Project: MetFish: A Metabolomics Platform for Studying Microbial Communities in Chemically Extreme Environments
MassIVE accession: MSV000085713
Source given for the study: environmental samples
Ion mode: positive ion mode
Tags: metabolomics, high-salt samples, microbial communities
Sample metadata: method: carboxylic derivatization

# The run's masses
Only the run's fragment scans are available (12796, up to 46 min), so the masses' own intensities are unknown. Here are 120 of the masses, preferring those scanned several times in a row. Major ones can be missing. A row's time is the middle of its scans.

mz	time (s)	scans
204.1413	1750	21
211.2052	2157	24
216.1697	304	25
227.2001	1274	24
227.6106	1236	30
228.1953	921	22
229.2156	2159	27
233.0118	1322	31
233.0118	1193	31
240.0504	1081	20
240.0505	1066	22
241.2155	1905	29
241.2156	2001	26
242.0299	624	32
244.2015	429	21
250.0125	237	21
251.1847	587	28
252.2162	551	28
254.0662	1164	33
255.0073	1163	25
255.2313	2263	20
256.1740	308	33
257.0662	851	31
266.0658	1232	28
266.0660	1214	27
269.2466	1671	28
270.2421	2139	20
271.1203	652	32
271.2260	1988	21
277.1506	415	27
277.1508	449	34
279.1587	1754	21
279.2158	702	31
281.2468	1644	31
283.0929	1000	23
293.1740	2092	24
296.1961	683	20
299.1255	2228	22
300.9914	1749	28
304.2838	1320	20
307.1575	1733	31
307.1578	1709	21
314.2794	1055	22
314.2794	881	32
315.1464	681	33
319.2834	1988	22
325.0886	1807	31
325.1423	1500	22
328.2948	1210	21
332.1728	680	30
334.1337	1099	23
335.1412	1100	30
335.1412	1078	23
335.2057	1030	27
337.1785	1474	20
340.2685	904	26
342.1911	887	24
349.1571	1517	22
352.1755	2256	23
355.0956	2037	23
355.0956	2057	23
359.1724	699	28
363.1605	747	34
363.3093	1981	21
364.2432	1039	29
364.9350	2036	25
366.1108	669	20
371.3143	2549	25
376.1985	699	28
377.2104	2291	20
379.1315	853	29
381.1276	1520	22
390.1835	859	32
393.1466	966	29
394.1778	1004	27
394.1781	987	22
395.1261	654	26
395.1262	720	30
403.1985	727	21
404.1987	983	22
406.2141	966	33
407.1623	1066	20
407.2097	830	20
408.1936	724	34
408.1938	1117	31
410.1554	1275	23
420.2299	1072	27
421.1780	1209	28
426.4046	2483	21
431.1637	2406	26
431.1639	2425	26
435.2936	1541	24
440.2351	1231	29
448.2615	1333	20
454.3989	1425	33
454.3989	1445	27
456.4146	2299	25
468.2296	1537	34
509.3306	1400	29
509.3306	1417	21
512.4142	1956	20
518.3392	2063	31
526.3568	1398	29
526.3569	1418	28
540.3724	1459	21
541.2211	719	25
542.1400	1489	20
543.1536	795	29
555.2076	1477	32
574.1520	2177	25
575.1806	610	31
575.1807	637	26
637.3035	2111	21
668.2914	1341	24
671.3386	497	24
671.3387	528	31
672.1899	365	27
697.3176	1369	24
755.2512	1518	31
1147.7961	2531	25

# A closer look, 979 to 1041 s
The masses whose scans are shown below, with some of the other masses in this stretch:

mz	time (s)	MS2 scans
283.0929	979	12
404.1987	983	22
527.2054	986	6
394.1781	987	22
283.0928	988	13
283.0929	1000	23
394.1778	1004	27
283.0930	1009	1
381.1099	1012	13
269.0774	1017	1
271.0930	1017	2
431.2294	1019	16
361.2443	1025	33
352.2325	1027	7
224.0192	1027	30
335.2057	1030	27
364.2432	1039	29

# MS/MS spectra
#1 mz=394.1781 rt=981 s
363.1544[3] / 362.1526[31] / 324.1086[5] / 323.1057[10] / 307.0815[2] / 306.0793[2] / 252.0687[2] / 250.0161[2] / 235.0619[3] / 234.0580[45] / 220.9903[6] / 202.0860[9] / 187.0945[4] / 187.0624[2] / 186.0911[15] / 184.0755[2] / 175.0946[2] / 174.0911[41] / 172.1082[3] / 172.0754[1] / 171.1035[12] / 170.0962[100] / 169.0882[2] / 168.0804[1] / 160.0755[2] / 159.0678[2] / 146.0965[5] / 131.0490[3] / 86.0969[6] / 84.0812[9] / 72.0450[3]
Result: C19H28N3O4S+; most likely C19H27N3O4S as [M+H]+. No structure assigned. Likely class: Naphthalenes.
Ranked candidates for C19H27N3O4S [M+H]+: COC(=O)NCCCCCNS(=O)(=O)c1cccc2c(N(C)C)cccc12 (in silico), p=13%; something else, p=87%
Peaks: 84.0812: C5H10N+; 86.0969: C5H12N+; 146.0965: C10H12N+; 170.0962: C12H12N+; 174.0911: C11H12NO+; 186.0911: C12H12NO+; 202.0860: C12H12NO2+; 234.0580: C12H12NO2S+; 323.1057: C15H19N2O4S+

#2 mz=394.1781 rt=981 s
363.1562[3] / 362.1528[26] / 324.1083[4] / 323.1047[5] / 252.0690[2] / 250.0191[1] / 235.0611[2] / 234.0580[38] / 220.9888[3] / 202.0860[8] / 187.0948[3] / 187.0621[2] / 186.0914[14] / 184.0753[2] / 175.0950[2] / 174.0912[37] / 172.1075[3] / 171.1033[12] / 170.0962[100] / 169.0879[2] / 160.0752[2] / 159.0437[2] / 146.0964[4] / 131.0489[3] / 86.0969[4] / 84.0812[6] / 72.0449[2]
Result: C19H28N3O4S+; most likely C19H27N3O4S as [M+H]+. No structure assigned. Likely class: Naphthalenes.
Ranked candidates for C19H27N3O4S [M+H]+: COC(=O)NCCCCCNS(=O)(=O)c1cccc2c(N(C)C)cccc12 (in silico), p=13%; something else, p=87%
Peaks: 84.0812: C5H10N+; 146.0964: C10H12N+; 170.0962: C12H12N+; 174.0912: C11H12NO+; 186.0914: C12H12NO+; 202.0860: C12H12NO2+; 234.0580: C12H12NO2S+

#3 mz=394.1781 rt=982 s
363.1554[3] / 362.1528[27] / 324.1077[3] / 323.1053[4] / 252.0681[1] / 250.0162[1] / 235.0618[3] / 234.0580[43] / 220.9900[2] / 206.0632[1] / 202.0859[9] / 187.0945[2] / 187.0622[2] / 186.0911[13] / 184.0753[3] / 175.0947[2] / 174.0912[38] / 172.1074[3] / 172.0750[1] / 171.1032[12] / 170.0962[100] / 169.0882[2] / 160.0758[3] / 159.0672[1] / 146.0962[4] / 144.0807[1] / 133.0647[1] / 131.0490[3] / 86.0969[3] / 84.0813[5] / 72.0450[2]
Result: C19H28N3O4S+; most likely C19H27N3O4S as [M+H]+. No structure assigned. Likely class: Naphthalenes.
Ranked candidates for C19H27N3O4S [M+H]+: COC(=O)NCCCCCNS(=O)(=O)c1cccc2c(N(C)C)cccc12 (in silico), p=13%; something else, p=87%
Peaks: 84.0813: C5H10N+; 146.0962: C10H12N+; 170.0962: C12H12N+; 174.0912: C11H12NO+; 186.0911: C12H12NO+; 202.0859: C12H12NO2+; 234.0580: C12H12NO2S+; 362.1528: C18H24N3O3S+

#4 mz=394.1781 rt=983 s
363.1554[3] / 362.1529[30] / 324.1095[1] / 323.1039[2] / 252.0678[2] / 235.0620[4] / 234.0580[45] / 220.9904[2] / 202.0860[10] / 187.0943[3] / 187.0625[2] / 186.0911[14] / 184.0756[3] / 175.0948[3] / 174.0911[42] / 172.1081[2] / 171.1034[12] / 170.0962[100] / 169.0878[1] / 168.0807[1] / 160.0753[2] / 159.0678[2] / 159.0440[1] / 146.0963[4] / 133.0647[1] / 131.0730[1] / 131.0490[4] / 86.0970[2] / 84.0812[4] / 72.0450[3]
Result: C19H28N3O4S+; most likely C19H27N3O4S as [M+H]+. No structure assigned. Likely class: Naphthalenes.
Ranked candidates for C19H27N3O4S [M+H]+: COC(=O)NCCCCCNS(=O)(=O)c1cccc2c(N(C)C)cccc12 (in silico), p=13%; something else, p=87%
Peaks: 146.0963: C10H12N+; 170.0962: C12H12N+; 174.0911: C11H12NO+; 186.0911: C12H12NO+; 202.0860: C12H12NO2+; 234.0580: C12H12NO2S+; 362.1529: C18H24N3O3S+

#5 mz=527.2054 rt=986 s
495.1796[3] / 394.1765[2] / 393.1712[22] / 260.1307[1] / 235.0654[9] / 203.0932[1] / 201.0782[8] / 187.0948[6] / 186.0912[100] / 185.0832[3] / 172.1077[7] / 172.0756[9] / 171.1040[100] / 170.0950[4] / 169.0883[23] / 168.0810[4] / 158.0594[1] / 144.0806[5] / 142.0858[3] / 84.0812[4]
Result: No confident formula. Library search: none.

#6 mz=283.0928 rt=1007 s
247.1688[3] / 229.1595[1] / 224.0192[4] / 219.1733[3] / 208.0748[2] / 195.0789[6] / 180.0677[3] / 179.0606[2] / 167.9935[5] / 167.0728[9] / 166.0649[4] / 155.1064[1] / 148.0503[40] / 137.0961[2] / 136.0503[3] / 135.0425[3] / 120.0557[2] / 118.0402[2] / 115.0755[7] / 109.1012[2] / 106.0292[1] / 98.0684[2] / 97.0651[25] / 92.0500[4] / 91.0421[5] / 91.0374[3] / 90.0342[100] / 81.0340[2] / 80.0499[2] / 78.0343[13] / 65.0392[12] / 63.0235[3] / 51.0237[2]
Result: Tentatively 1-(benzotriazol-1-yloxymethoxy)benzotriazole, c1ccc2c(c1)nnn2OCOn1nnc2ccccc21 or a related isomer (C13H10N6O2, [M+H]+).
Ranked candidates for C13H10N6O2 [M+H]+: 1-(benzotriazol-1-yloxymethoxy)benzotriazole, c1ccc2c(c1)nnn2OCOn1nnc2ccccc21, p=37%; N,N'-bis(2,1,3-benzoxadiazol-4-yl)methanediamine, c1cc(NCNc2cccc3nonc23)c2nonc2c1, p=6%; something else, p=57%
Peaks: 65.0392: C5H5+; 78.0343: C5H4N+; 90.0342: C6H4N+; 148.0503: C7H6N3O+

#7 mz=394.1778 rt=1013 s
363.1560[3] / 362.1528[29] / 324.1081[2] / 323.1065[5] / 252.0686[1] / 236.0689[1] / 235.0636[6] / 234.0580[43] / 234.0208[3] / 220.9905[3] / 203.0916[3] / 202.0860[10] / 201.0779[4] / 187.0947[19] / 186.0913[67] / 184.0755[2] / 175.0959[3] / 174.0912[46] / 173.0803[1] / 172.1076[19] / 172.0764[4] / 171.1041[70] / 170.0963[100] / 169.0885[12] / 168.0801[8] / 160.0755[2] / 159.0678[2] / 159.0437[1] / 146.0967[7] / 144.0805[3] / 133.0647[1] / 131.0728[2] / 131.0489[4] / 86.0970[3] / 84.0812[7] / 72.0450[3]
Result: C19H28N3O4S+; most likely C19H27N3O4S as [M+H]+. No structure assigned. Likely class: Naphthalenes.
Ranked candidates for C19H27N3O4S [M+H]+: COC(=O)NCCCCCNS(=O)(=O)c1cccc2c(N(C)C)cccc12 (in silico), p=13%; something else, p=87%
Peaks: 84.0812: C5H10N+; 146.0967: C10H12N+; 168.0801: C4H14N3O2S+; 169.0885: C12H11N+•; 170.0963: C12H12N+; 171.1041: C12H13N+•; 172.0764: C11H10NO+; 174.0912: C11H12NO+; 186.0913: C12H12NO+; 202.0860: C12H12NO2+; 234.0580: C12H12NO2S+; 323.1065: C15H19N2O4S+

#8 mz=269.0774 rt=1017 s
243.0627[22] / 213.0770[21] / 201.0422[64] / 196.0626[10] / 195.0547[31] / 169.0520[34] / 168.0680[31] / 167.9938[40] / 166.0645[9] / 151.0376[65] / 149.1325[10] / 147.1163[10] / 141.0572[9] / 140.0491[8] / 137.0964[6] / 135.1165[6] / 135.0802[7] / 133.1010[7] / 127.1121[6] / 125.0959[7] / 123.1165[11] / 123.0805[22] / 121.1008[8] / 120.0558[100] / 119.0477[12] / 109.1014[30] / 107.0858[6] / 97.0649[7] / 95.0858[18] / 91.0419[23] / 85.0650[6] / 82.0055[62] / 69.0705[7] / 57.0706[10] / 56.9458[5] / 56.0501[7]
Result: Probably not a sample metabolite as such: calcium adduct ion, CaC8H18N2O4Na+.

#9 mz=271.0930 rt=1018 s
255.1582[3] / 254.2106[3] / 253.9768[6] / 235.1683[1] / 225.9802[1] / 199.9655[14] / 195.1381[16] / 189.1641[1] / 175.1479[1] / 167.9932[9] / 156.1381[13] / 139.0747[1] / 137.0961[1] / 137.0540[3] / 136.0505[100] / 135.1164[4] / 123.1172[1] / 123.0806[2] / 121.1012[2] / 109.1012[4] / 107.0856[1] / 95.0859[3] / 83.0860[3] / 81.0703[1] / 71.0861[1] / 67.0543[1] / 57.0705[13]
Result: Best ion formula, uncertain: C12H11N6O2+. This ion alone may not settle the call.
Peaks: 136.0505: C6H6N3O+

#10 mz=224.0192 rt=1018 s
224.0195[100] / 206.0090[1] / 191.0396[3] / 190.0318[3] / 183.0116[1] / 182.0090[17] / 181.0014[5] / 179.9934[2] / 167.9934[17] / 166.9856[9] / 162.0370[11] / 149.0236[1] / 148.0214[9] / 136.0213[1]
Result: Likely 1-(1,3-benzothiazol-2-ylsulfanyl)propan-2-one, CC(=O)CSc1nc2ccccc2s1 (C10H9NOS2, [M+H]+). Likely class: Benzothiazoles.
Ranked candidates for C10H9NOS2 [M+H]+: 1-(1,3-benzothiazol-2-ylsulfanyl)propan-2-one, CC(=O)CSc1nc2ccccc2s1, p=76%; something else, p=24%
Peaks: 136.0213: C7H6NS+; 148.0214: C8H6NS+; 162.0370: C9H8NS+; 166.9856: C7H5NS2+•; 167.9934: C7H6NS2+; 179.9934: C8H6NS2+; 181.0014: C8H7NS2+•; 182.0090: C8H8NS2+; 190.0318: C10H8NOS+; 191.0396: C10H9NOS+•; 224.0195: precursor

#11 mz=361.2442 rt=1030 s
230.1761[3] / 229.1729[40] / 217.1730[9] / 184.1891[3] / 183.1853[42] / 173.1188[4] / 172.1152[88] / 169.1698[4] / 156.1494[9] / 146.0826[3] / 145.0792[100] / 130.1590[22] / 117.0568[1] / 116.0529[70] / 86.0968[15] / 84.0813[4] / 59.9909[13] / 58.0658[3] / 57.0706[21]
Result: Low-mass fragments fit 156.1494 C8H18N3+, 130.1590 C8H20N+, 86.0968 C5H12N+, 57.0706 C4H9+. No confident formula. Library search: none.

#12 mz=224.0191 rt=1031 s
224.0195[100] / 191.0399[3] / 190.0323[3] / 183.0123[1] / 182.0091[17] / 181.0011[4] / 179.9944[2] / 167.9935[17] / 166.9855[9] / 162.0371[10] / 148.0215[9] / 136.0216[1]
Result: Likely 1-(1,3-benzothiazol-2-ylsulfanyl)propan-2-one, CC(=O)CSc1nc2ccccc2s1 (C10H9NOS2, [M+H]+). Likely class: Benzothiazoles.
Ranked candidates for C10H9NOS2 [M+H]+: 1-(1,3-benzothiazol-2-ylsulfanyl)propan-2-one, CC(=O)CSc1nc2ccccc2s1, p=76%; something else, p=24%
Peaks: 136.0216: C7H6NS+; 148.0215: C8H6NS+; 162.0371: C9H8NS+; 166.9855: C7H5NS2+•; 167.9935: C7H6NS2+; 179.9944: C8H6NS2+; 181.0011: C8H7NS2+•; 182.0091: C8H8NS2+; 190.0323: C10H8NOS+; 191.0399: C10H9NOS+•; 224.0195: precursor

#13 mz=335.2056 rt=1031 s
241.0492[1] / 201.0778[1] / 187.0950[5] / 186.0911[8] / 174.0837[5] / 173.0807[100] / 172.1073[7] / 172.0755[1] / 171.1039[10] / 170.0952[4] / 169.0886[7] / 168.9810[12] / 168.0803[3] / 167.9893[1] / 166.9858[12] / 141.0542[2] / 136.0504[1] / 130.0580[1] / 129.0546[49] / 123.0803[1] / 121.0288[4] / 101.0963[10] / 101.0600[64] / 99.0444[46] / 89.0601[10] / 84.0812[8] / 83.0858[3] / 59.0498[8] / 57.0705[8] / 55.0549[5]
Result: Tentatively 6-[2-[2-(2-butoxyethoxy)ethoxy]ethoxy]-6-oxohexanoic acid, CCCCOCCOCCOCCOC(=O)CCCCC(=O)O or a related isomer (C16H30O7, [M+H]+).
Ranked candidates for C16H30O7 [M+H]+: 6-[2-[2-(2-butoxyethoxy)ethoxy]ethoxy]-6-oxohexanoic acid, CCCCOCCOCCOCCOC(=O)CCCCC(=O)O, p=11%; CCCCOCCOCCOCCOC(=O)CCCC(=O)OC (in silico), p=5%; something else, p=84%
Peaks: 55.0549: C4H7+; 57.0705: C4H9+; 59.0498: C3H7O+; 89.0601: C4H9O2+; 99.0444: C5H7O2+; 101.0600: C5H9O2+; 101.0963: C6H13O+; 129.0546: C6H9O3+; 173.0807: C8H13O4+

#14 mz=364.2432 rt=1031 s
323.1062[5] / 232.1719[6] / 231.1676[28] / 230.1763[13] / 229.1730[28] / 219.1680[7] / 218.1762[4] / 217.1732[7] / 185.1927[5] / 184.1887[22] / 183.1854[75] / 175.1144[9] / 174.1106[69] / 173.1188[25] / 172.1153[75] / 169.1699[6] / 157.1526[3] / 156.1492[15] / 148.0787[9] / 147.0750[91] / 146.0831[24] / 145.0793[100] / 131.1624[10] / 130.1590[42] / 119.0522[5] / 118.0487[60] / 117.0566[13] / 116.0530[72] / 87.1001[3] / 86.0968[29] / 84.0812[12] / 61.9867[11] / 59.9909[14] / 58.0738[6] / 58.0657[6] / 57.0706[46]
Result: Low-mass fragments fit 169.1699 C10H21N2+, 130.1590 C8H20N+, 86.0968 C5H12N+, 84.0812 C5H10N+, 58.0657 C3H8N+, 57.0706 C4H9+. Commonly read as 86.0968 (leucine or isoleucine immonium), though other structures fit. No confident formula. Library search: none.

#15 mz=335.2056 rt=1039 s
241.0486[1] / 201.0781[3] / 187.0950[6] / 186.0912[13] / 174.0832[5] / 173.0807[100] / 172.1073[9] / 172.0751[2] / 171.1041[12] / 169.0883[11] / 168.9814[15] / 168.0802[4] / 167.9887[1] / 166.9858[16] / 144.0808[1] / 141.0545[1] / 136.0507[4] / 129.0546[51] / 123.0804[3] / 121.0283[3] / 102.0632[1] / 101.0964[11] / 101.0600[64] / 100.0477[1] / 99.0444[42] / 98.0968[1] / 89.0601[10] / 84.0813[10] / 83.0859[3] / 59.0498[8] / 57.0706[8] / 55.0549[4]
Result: Low-mass fragments fit 129.0546 C6H9O3+, 101.0964 C6H13O+, 101.0600 C5H9O2+, 99.0444 C5H7O2+, 89.0601 C4H9O2+, 84.0813 C5H10N+, 59.0498 C3H7O+, 57.0706 C4H9+. No confident formula. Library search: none.

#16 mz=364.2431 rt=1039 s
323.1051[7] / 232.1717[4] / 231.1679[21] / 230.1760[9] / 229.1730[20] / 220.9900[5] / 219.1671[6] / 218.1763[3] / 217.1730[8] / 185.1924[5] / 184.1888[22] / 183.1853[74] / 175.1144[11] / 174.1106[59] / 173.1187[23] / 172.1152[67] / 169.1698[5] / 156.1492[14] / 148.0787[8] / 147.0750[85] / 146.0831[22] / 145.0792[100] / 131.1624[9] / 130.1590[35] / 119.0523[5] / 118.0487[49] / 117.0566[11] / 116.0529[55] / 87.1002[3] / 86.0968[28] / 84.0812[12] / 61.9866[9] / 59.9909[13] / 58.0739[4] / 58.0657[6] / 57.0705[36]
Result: Low-mass fragments fit 130.1590 C8H20N+, 86.0968 C5H12N+, 84.0812 C5H10N+, 58.0657 C3H8N+, 57.0705 C4H9+. Commonly read as 86.0968 (leucine or isoleucine immonium), though other structures fit. No confident formula. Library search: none.

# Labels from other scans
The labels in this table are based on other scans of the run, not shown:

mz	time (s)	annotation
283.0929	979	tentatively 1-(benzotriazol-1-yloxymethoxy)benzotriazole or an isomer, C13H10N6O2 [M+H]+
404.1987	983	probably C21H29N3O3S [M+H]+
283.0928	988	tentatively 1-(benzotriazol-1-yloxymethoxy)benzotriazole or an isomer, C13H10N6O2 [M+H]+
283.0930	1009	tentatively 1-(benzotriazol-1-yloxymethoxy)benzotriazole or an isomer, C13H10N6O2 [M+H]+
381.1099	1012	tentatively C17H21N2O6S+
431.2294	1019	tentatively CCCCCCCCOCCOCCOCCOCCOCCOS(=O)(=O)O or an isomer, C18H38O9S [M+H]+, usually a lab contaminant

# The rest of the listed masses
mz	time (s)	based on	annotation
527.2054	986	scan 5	unlabelled
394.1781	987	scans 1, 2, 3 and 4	probably C19H27N3O4S [M+H]+
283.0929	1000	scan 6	tentatively 1-(benzotriazol-1-yloxymethoxy)benzotriazole or an isomer, C13H10N6O2 [M+H]+
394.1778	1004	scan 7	probably C19H27N3O4S [M+H]+
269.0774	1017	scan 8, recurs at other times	probably a calcium adduct ion (perhaps background, or a peak's tail)
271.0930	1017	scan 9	tentatively C12H11N6O2+
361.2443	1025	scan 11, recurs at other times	unlabelled (perhaps background, or a peak's tail)
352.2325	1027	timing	probably [M+NH4]+ of the molecule that gives 335.2057 (C16H30O7), usually a lab contaminant
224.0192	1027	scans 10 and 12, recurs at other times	likely 1-(1,3-benzothiazol-2-ylsulfanyl)propan-2-one, C10H9NOS2 [M+H]+, usually a lab contaminant (perhaps background, or a peak's tail)
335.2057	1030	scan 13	tentatively 6-[2-[2-(2-butoxyethoxy)ethoxy]ethoxy]-6-oxohexanoic acid or an isomer, C16H30O7 [M+H]+, usually a lab contaminant
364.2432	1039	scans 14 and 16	unlabelled

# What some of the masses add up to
- At 1030 s, 2 masses probably come from one molecule, tentatively 6-[2-[2-(2-butoxyethoxy)ethoxy]ethoxy]-6-oxohexanoic acid or an isomer (C16H30O7), usually a lab contaminant: 335.2057 [M+H]+ and 352.2325 [M+NH4]+.